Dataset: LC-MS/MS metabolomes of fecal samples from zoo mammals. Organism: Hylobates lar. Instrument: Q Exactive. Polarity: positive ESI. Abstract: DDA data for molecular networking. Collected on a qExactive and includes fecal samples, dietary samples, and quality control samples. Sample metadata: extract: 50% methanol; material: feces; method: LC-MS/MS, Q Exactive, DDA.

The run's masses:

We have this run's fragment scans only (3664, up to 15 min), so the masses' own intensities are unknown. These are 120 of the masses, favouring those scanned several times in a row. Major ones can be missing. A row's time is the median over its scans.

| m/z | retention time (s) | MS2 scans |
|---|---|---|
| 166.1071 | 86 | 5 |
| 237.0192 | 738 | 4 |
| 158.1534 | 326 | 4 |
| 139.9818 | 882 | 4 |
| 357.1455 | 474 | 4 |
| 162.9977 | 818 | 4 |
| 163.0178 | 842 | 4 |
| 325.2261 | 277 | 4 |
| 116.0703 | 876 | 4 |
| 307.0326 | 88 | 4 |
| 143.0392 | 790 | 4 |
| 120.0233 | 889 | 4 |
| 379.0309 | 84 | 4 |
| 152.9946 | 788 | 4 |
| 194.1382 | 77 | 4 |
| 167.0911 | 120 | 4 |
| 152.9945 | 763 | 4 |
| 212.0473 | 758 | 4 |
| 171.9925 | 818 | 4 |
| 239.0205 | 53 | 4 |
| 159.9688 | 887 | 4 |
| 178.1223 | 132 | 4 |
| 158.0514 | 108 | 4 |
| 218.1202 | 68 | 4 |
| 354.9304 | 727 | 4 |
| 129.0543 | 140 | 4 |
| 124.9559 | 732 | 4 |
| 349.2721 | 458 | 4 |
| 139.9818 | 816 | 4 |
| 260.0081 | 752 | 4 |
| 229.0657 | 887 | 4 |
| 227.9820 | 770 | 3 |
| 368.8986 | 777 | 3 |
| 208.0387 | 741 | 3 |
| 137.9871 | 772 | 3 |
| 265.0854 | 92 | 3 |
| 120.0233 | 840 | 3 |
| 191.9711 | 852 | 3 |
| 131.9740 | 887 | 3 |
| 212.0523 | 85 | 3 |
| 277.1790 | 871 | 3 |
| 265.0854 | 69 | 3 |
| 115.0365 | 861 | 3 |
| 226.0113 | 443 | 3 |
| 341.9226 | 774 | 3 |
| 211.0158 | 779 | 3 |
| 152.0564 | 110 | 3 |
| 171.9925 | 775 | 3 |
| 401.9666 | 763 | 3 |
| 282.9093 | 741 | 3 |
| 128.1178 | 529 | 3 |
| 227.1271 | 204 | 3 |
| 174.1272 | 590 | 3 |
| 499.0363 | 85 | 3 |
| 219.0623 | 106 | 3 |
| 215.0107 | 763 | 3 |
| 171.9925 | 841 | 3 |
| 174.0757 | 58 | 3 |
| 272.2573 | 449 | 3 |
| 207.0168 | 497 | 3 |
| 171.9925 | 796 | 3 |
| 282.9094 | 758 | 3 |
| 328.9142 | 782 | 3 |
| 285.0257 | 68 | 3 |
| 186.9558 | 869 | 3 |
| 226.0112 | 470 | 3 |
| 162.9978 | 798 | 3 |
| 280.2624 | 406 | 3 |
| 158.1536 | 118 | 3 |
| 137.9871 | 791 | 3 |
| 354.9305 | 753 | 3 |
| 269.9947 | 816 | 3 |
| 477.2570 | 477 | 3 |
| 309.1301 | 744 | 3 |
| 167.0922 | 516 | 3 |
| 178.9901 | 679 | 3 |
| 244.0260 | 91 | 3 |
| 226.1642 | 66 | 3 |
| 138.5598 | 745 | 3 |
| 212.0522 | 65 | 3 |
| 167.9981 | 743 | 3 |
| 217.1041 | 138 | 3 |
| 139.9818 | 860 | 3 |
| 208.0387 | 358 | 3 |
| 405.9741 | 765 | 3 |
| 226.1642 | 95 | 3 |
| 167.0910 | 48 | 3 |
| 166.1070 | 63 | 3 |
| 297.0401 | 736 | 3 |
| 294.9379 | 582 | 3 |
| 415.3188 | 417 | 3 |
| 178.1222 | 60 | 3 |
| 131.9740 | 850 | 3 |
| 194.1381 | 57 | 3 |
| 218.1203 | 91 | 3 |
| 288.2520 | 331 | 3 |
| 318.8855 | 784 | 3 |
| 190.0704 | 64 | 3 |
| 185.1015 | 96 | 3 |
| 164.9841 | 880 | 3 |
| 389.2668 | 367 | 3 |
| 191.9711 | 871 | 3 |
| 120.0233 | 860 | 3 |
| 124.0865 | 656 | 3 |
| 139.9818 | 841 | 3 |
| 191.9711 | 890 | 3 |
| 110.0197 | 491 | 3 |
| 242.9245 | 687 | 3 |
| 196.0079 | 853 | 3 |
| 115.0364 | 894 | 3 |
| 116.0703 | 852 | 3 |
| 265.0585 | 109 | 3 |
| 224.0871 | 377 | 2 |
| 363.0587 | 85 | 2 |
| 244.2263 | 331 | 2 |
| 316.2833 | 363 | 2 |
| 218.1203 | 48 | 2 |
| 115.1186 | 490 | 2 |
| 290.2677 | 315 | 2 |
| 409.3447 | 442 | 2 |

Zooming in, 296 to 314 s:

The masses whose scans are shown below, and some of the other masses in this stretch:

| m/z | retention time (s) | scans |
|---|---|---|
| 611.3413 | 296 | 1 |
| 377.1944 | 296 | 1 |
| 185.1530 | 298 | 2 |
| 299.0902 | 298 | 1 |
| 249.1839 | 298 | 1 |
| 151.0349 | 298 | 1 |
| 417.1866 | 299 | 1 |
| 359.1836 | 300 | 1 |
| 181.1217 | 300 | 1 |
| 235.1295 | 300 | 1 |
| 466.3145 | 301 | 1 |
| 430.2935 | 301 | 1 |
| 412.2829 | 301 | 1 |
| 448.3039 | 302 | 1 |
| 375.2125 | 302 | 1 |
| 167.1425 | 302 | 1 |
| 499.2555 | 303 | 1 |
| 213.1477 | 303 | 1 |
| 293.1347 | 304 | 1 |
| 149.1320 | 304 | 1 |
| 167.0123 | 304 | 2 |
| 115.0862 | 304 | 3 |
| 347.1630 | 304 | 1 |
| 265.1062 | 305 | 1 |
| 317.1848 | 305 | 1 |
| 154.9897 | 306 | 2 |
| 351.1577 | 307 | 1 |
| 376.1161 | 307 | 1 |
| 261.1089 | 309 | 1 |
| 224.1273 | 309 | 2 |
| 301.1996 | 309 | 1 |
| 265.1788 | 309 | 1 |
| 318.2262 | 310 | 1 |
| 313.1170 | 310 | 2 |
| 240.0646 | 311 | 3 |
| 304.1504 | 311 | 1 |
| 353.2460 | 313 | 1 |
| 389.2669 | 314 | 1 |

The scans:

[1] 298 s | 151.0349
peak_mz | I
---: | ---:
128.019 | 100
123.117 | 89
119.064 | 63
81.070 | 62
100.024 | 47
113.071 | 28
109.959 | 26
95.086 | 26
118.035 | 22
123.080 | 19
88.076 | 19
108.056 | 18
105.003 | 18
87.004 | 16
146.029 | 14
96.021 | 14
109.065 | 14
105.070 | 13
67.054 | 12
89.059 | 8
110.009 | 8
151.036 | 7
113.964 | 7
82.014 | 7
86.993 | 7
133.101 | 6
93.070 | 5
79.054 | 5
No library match. No confident formula. Low-mass fragments fit 67.054 C5H7+.

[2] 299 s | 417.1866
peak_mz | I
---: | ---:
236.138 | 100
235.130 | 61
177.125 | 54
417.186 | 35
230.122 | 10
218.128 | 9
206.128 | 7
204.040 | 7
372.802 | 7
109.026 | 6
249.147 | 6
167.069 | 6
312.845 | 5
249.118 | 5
Ion formula probably C21H30NaO7+. Estimated probability 0.65.
Fragment ions: 109.026 C4H6NaO2+ | 167.069 C9H11O3+ | 177.125 C10H18NaO+ | 235.130 C12H20NaO3+ | 249.147 C13H22NaO3+ | 417.186 C21H30NaO7+ precursor

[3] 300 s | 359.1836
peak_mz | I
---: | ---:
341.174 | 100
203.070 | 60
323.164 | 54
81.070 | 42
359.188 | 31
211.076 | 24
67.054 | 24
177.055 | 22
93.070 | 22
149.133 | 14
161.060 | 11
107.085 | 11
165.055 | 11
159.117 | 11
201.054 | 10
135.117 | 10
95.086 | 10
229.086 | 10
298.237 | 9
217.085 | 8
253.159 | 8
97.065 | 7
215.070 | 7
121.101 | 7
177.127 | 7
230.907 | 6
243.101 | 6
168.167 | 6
The ion is C21H27O5+. Estimated probability 0.99.
Fragment ions: 67.054 C5H7+ | 81.070 C6H9+ | 93.070 C7H9+ | 95.086 C7H11+ | 97.065 C6H9O+ | 107.085 C8H11+ | 121.101 C9H13+ | 135.117 C10H15+ | 149.133 C11H17+ | 159.117 C12H15+ | 161.060 C10H9O2+ | 165.055 C9H9O3+ | 177.055 C10H9O3+ | 177.127 C12H17O+ | 201.054 C12H9O3+ | 203.070 C12H11O3+ | 211.076 C14H11O2+ | 215.070 C13H11O3+ | 229.086 C14H13O3+ | 243.101 C15H15O3+ | 253.159 C18H21O+ | 323.164 C21H23O3+ (2 H2O lost) | 341.174 C21H25O4+ (H2O lost) | 359.188 C21H27O5+ precursor

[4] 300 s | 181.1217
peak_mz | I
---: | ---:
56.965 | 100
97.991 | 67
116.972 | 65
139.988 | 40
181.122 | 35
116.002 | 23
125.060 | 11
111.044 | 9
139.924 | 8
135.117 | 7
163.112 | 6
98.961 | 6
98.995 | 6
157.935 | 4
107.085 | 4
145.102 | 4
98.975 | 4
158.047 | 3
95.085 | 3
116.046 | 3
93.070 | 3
The ion is C11H17O2+. Some main peaks are unassigned, so the spectrum may be mixed.

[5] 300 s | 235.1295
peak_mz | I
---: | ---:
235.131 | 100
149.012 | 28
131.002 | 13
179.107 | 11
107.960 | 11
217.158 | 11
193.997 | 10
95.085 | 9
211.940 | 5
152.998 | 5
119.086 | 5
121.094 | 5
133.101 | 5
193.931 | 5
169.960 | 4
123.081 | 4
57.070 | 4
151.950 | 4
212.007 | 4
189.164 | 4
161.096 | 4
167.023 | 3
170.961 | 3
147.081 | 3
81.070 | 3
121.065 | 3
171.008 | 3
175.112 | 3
Ion formula probably C12H20NaO3+. The call may need more than this one scan.

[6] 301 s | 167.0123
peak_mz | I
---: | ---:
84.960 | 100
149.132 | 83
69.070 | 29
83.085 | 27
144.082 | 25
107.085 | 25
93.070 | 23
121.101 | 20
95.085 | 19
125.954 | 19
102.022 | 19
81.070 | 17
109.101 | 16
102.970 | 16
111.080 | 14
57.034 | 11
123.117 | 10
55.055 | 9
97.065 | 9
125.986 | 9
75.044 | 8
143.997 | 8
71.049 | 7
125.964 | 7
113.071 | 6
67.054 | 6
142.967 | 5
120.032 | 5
Reads as inorganic or metal-containing ion. A better scan would help confirm this. Estimated probability 0.78.

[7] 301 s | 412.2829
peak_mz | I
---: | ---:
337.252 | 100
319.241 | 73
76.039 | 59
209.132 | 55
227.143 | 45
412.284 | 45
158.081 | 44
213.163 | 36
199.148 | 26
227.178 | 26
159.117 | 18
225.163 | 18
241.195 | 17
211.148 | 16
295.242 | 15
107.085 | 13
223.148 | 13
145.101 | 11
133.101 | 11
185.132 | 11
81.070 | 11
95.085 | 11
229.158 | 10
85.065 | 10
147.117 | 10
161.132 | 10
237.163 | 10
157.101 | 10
The ion is C26H38NO3+. Estimated probability 0.99. Likely class: Steroids and steroid derivatives. Possibly formed in the source.
Fragment ions: 76.039 C2H6NO2+ | 81.070 C6H9+ | 85.065 C5H9O+ | 95.085 C7H11+ | 107.085 C8H11+ | 133.101 C10H13+ | 145.101 C11H13+ | 147.117 C11H15+ | 157.101 C12H13+ | 158.081 C7H12NO3+ | 159.117 C12H15+ | 161.132 C12H17+ | 185.132 C14H17+ | 199.148 C15H19+ | 209.132 C16H17+ | 211.148 C16H19+ | 213.163 C16H21+ | 223.148 C17H19+ | 225.163 C17H21+ | 227.143 C16H19O+ | 227.178 C17H23+ | 229.158 C16H21O+ | 237.163 C18H21+ | 241.195 C18H25+ | 295.242 C22H31+ | 319.241 C24H31+ (C2H7NO3 lost) | 337.252 C24H33O+ (C2H5NO2 lost) | 412.284 C26H38NO3+ precursor

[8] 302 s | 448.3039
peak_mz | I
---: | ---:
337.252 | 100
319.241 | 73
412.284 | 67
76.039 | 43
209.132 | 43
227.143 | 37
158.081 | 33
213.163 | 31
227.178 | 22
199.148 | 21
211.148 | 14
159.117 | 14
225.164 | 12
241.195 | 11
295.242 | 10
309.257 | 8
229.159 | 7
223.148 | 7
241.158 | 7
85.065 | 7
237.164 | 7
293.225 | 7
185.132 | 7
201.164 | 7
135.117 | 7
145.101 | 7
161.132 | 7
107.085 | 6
Level 2: glycocholic acid | C26H43NO6 | [M+H-H2O]+ | CC(CCC(O)=NCC(=O)O)C1CCC2C3C(O)CC4CC(O)CCC4(C)C3CC(O)C12C. Belongs to Lipids and lipid-like molecules / Steroids and steroid derivatives.
Fragment ions: 76.039 C2H6NO2+ | 85.065 C5H9O+ | 107.085 C8H11+ | 135.117 C10H15+ | 145.101 C11H13+ | 158.081 C7H12NO3+ (*C(C)CCC(O)=NCC(=O)O) | 159.117 C12H15+ | 161.132 C12H17+ | 185.132 C14H17+ | 199.148 C15H19+ | 201.164 C15H21+ | 209.132 C16H17+ | 211.148 C16H19+ | 213.163 C16H21+ | 223.148 C17H19+ | 225.164 C17H21+ | 227.143 C16H19O+ | 227.178 C17H23+ | 229.159 C16H21O+ | 237.164 C18H21+ | 241.158 C17H21O+ | 241.195 C18H25+ | 295.242 C22H31+ | 309.257 C23H33+ | 319.241 C24H31+ | 337.252 C24H33O+ | 412.284 C26H38NO3+ (2 H2O lost)

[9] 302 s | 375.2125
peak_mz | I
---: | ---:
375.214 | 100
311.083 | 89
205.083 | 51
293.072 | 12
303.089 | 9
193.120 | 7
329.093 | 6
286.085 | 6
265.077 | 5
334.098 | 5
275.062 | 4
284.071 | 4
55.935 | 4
Ion formula probably C20H32NaO5+.

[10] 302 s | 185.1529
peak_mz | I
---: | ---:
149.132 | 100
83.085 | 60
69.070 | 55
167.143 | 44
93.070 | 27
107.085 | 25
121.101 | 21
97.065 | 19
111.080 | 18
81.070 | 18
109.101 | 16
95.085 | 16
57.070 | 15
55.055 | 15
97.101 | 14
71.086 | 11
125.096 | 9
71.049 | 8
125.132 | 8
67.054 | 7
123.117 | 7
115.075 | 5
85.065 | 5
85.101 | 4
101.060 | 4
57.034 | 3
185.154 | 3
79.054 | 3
Likely delta-Undecalactone, CCCCCCC1CCCC(=O)O1 or a close isomer (C11H20O2, [M+H]+). Estimated probability 0.80.
Candidates, with the chance of each: delta-Undecalactone, CCCCCCC1CCCC(=O)O1 as [M+H]+ 31% | 11-hydroxyundecanoic acid, O=C(O)CCCCCCCCCCO as [M+H-H2O]+ 6% | CCCCCCC1(C)CCC(=O)O1 as [M+H]+ 4% | something else 59%
Fragment ions: 55.055 C4H7+ | 57.070 C4H9+ | 67.054 C5H7+ | 69.070 C5H9+ | 71.049 C4H7O+ | 71.086 C5H11+ | 81.070 C6H9+ | 83.085 C6H11+ | 85.065 C5H9O+ | 85.101 C6H13+ | 93.070 C7H9+ | 95.085 C7H11+ (C4H10O2 lost) | 97.065 C6H9O+ (C5H12O lost) | 97.101 C7H13+ (C4H8O2 lost) | 107.085 C8H11+ | 109.101 C8H13+ (C3H8O2 lost) | 111.080 C7H11O+ (C4H10O lost) | 115.075 C6H11O2+ (C5H10 lost) | 121.101 C9H13+ | 123.117 C9H15+ (C2H6O2 lost) | 125.096 C8H13O+ (C3H8O lost) | 125.132 C9H17+ (C2H4O2 lost) | 149.132 C11H17+ (2 H2O lost) | 167.143 C11H19O+ (H2O lost) | 185.154 C11H21O2+ precursor

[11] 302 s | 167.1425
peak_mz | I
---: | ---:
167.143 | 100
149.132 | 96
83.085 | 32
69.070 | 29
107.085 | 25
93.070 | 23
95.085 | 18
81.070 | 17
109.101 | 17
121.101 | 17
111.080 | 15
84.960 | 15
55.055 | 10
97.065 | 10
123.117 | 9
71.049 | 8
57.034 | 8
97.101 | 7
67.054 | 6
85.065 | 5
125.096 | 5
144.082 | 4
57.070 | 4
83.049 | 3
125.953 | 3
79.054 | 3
Elutes with scan 10, and together they fit one molecule, C11H20O2, as [M+H]+ there and [M+H-H2O]+ here. The ion is then C11H19O+.
Fragment ions: 55.055 C4H7+ | 57.034 C3H5O+ | 57.070 C4H9+ | 67.054 C5H7+ | 69.070 C5H9+ (C6H10O lost) | 71.049 C4H7O+ (C7H12 lost) | 81.070 C6H9+ (C5H10O lost) | 83.085 C6H11+ (C5H8O lost) | 85.065 C5H9O+ (C6H10 lost) | 93.070 C7H9+ (C4H10O lost) | 95.085 C7H11+ (C4H8O lost) | 97.065 C6H9O+ (C5H10 lost) | 97.101 C7H13+ (C4H6O lost) | 107.085 C8H11+ (C3H8O lost) | 109.101 C8H13+ (C3H6O lost) | 111.080 C7H11O+ (C4H8 lost) | 121.101 C9H13+ (C2H6O lost) | 123.117 C9H15+ (C2H4O lost) | 125.096 C8H13O+ (C3H6 lost) | 149.132 C11H17+ (H2O lost) | 167.143 C11H19O+ precursor

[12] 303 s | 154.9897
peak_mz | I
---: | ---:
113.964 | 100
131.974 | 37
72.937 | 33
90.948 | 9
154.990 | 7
Reads as inorganic or metal-containing ion. Estimated probability 0.80.

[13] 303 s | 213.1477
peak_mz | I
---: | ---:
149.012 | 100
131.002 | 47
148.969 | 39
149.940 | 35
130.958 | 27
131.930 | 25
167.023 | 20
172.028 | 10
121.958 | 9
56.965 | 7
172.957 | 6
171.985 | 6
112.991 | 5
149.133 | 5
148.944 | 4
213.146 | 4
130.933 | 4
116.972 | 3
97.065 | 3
The ion is C12H21O3+. A better scan would help confirm this. Some main peaks are unassigned, so the spectrum may be mixed.

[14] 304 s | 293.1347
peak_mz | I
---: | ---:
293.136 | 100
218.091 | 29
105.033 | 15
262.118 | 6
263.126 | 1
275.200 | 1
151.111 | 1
Likely formula C14H22O5 ([M+Na]+, ion C14H22NaO5+). A better scan would help confirm this. Estimated probability 0.84.
Fragment ions: 105.033 C7H5O+ | 218.091 C11H15NaO3+• | 262.118 C13H19NaO4+• | 263.126 C13H20NaO4+ (CH2O lost) | 293.136 C14H22NaO5+ precursor

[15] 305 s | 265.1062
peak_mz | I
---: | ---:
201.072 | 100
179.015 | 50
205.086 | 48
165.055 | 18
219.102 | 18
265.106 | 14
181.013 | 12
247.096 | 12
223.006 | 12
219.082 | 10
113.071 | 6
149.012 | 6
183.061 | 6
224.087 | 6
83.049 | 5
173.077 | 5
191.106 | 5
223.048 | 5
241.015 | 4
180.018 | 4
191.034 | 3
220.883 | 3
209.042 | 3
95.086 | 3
Ion formula probably C14H17O5+. Some main peaks are unassigned, so the spectrum may be mixed.

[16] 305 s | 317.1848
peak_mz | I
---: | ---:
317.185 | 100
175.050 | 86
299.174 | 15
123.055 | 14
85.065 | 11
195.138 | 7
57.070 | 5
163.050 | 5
Likely formula C18H24N2O3 ([M+H]+, ion C18H25N2O3+). Estimated probability 0.70.
Fragment ions: 57.070 C4H9+ | 85.065 C5H9O+ | 123.055 C6H7N2O+ | 163.050 C8H7N2O2+ | 175.050 C9H7N2O2+ | 195.138 C12H19O2+ | 317.185 C18H25N2O3+ precursor

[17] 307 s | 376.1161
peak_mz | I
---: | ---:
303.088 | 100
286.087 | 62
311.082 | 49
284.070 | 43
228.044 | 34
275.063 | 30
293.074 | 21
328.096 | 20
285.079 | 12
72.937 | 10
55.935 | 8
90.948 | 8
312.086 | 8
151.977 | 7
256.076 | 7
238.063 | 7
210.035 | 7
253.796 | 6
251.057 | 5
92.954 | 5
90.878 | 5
Likely iron adduct ion: FeC12H31NO6Cl+. Estimated probability 0.63.

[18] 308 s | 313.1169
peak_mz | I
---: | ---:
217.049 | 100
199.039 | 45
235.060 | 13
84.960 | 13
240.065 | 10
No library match. Ranked ion formulas (unconfirmed): C17H17N2O4+, score 0.89. Top candidate: [M+H]+ of C17H16N2O4. Assuming C17H17N2O4+: peaks explained: 240.065 C14H10NO3+, 217.049 C12H9O4+, 199.039 C12H7O3+.

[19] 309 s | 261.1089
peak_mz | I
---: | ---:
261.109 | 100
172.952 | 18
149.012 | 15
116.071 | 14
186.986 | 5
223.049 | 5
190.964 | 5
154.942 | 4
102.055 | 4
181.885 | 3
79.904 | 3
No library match. No confident formula. Low-mass fragments fit 116.071 C5H10NO2+, 102.055 C4H8NO2+.

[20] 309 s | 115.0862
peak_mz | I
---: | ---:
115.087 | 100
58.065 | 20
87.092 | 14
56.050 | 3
Tentatively 1,3-Dimethyl-2-imidazolidinone, CN1CCN(C)C1=O (C5H10N2O, [M+H]+). Estimated probability 0.68.
Candidates for C5H10N2O [M+H]+, with the chance of each: 1,3-Dimethyl-2-imidazolidinone, CN1CCN(C)C1=O 68% | 1-methylpiperazin-2-one, CN1CCNCC1=O 7% | something else 25%
Fragment ions: 56.050 C3H6N+ (C2H5NO lost) | 58.065 C3H8N+ (C2H3NO lost) | 87.092 C4H11N2+ (CO lost) | 115.087 C5H11N2O+ precursor

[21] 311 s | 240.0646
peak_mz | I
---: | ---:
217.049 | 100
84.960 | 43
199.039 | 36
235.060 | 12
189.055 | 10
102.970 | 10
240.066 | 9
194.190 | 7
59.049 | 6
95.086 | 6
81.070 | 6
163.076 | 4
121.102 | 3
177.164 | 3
Likely calcium adduct ion: CaC8H14N3O3+. Estimated probability 0.84.

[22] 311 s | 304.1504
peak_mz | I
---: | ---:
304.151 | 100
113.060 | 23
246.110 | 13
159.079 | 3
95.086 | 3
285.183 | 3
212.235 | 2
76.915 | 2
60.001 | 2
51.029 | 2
Ion formula probably C15H23NNaO4+. Estimated probability 0.84.
Candidates for C15H23NO4 [M+Na]+, with the chance of each: 11-(2,5-dioxopyrrol-1-yl)undecanoic acid, O=C(O)CCCCCCCCCCN1C(=O)C=CC1=O 11% | something else 89%
Fragment ions: 95.086 C7H11+ | 113.060 C6H9O2+ | 159.079 C9H12NaO+ | 246.110 C12H17NNaO3+ (C3H6O lost) | 304.151 C15H23NNaO4+ precursor

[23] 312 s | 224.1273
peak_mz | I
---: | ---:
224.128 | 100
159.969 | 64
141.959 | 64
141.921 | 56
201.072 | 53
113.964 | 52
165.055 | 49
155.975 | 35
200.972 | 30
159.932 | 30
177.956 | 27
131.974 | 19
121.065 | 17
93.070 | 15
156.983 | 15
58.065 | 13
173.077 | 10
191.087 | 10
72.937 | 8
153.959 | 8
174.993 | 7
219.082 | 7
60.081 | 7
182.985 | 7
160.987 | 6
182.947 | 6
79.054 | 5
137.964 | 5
Ion formula probably C12H18NO3+. Another ion of the same compound would help confirm this. Some main peaks are unassigned, so the spectrum may be mixed.

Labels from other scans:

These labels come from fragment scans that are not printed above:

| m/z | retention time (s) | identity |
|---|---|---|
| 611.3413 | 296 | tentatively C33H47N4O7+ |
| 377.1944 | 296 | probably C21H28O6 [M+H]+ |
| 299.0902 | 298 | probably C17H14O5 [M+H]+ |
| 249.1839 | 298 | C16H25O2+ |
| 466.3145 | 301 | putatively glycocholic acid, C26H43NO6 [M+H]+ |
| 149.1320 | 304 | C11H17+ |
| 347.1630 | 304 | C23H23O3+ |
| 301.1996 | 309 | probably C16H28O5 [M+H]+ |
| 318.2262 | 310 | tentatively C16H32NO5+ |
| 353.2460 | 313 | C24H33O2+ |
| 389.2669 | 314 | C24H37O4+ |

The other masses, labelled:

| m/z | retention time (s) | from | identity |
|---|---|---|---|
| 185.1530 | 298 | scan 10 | likely delta-Undecalactone or an isomer, C11H20O2 [M+H]+ |
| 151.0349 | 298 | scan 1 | not assigned |
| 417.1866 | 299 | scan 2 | tentatively C21H30NaO7+ |
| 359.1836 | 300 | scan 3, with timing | probably [M+H-H2O]+ of the molecule that gives 377.1944 (C21H28O6) |
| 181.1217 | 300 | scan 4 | probably C11H17O2+ (the spectrum may be mixed) |
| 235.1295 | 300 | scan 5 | tentatively C12H20NaO3+ |
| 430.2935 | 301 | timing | probably [M+H-2H2O]+ of the molecule that gives 466.3145 (putatively glycocholic acid) |
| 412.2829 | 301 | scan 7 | C26H38NO3+ |
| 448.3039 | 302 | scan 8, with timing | probably [M+H-H2O]+ of the molecule that gives 466.3145 (putatively glycocholic acid) |
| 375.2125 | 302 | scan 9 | tentatively C20H32NaO5+ |
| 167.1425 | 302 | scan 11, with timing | probably [M+H-H2O]+ of the molecule that gives 185.1530 (likely delta-Undecalactone or an isomer) |
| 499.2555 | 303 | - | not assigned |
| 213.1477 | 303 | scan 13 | probably C12H21O3+ (the spectrum may be mixed) |
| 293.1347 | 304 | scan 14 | probably C14H22O5 [M+Na]+ |
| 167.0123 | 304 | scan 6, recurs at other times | probably an inorganic or metal-containing ion (perhaps background, or a peak's tail) |
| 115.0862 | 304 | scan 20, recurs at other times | tentatively 1,3-Dimethyl-2-imidazolidinone, C5H10N2O [M+H]+ (perhaps background, or a peak's tail) |
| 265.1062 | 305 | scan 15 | tentatively C14H17O5+ (the spectrum may be mixed) |
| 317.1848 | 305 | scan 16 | probably C18H24N2O3 [M+H]+ |
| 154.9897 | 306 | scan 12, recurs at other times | probably an inorganic or metal-containing ion (perhaps background, or a peak's tail) |
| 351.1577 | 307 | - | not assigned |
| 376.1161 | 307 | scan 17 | probably an iron adduct ion |
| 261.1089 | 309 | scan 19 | not assigned |
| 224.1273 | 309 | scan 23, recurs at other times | tentatively C12H18NO3+ (the spectrum may be mixed) (perhaps background, or a peak's tail) |
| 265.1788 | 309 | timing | probably [M+H-2H2O]+ of the molecule that gives 301.1996 (C16H28O5) |
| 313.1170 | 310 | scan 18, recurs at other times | not assigned (perhaps background, or a peak's tail) |
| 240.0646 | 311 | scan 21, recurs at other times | probably a calcium adduct ion (perhaps background, or a peak's tail) |
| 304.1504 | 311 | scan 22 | tentatively C15H23NNaO4+ |

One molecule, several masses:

- At 296 s, 2 masses probably come from one molecule, C21H28O6: 377.1944 [M+H]+ and 359.1836 [M+H-H2O]+.
- At 298 s, 2 masses probably come from one molecule, likely delta-Undecalactone or an isomer (C11H20O2): 185.1530 [M+H]+ and 167.1425 [M+H-H2O]+.
- At 301 s, 3 masses probably come from one molecule, putatively glycocholic acid (C26H43NO6): 466.3145 [M+H]+, 448.3039 [M+H-H2O]+ and 430.2935 [M+H-2H2O]+.
- At 309 s, 2 masses probably come from one molecule, C16H28O5: 301.1996 [M+H]+ and 265.1788 [M+H-2H2O]+.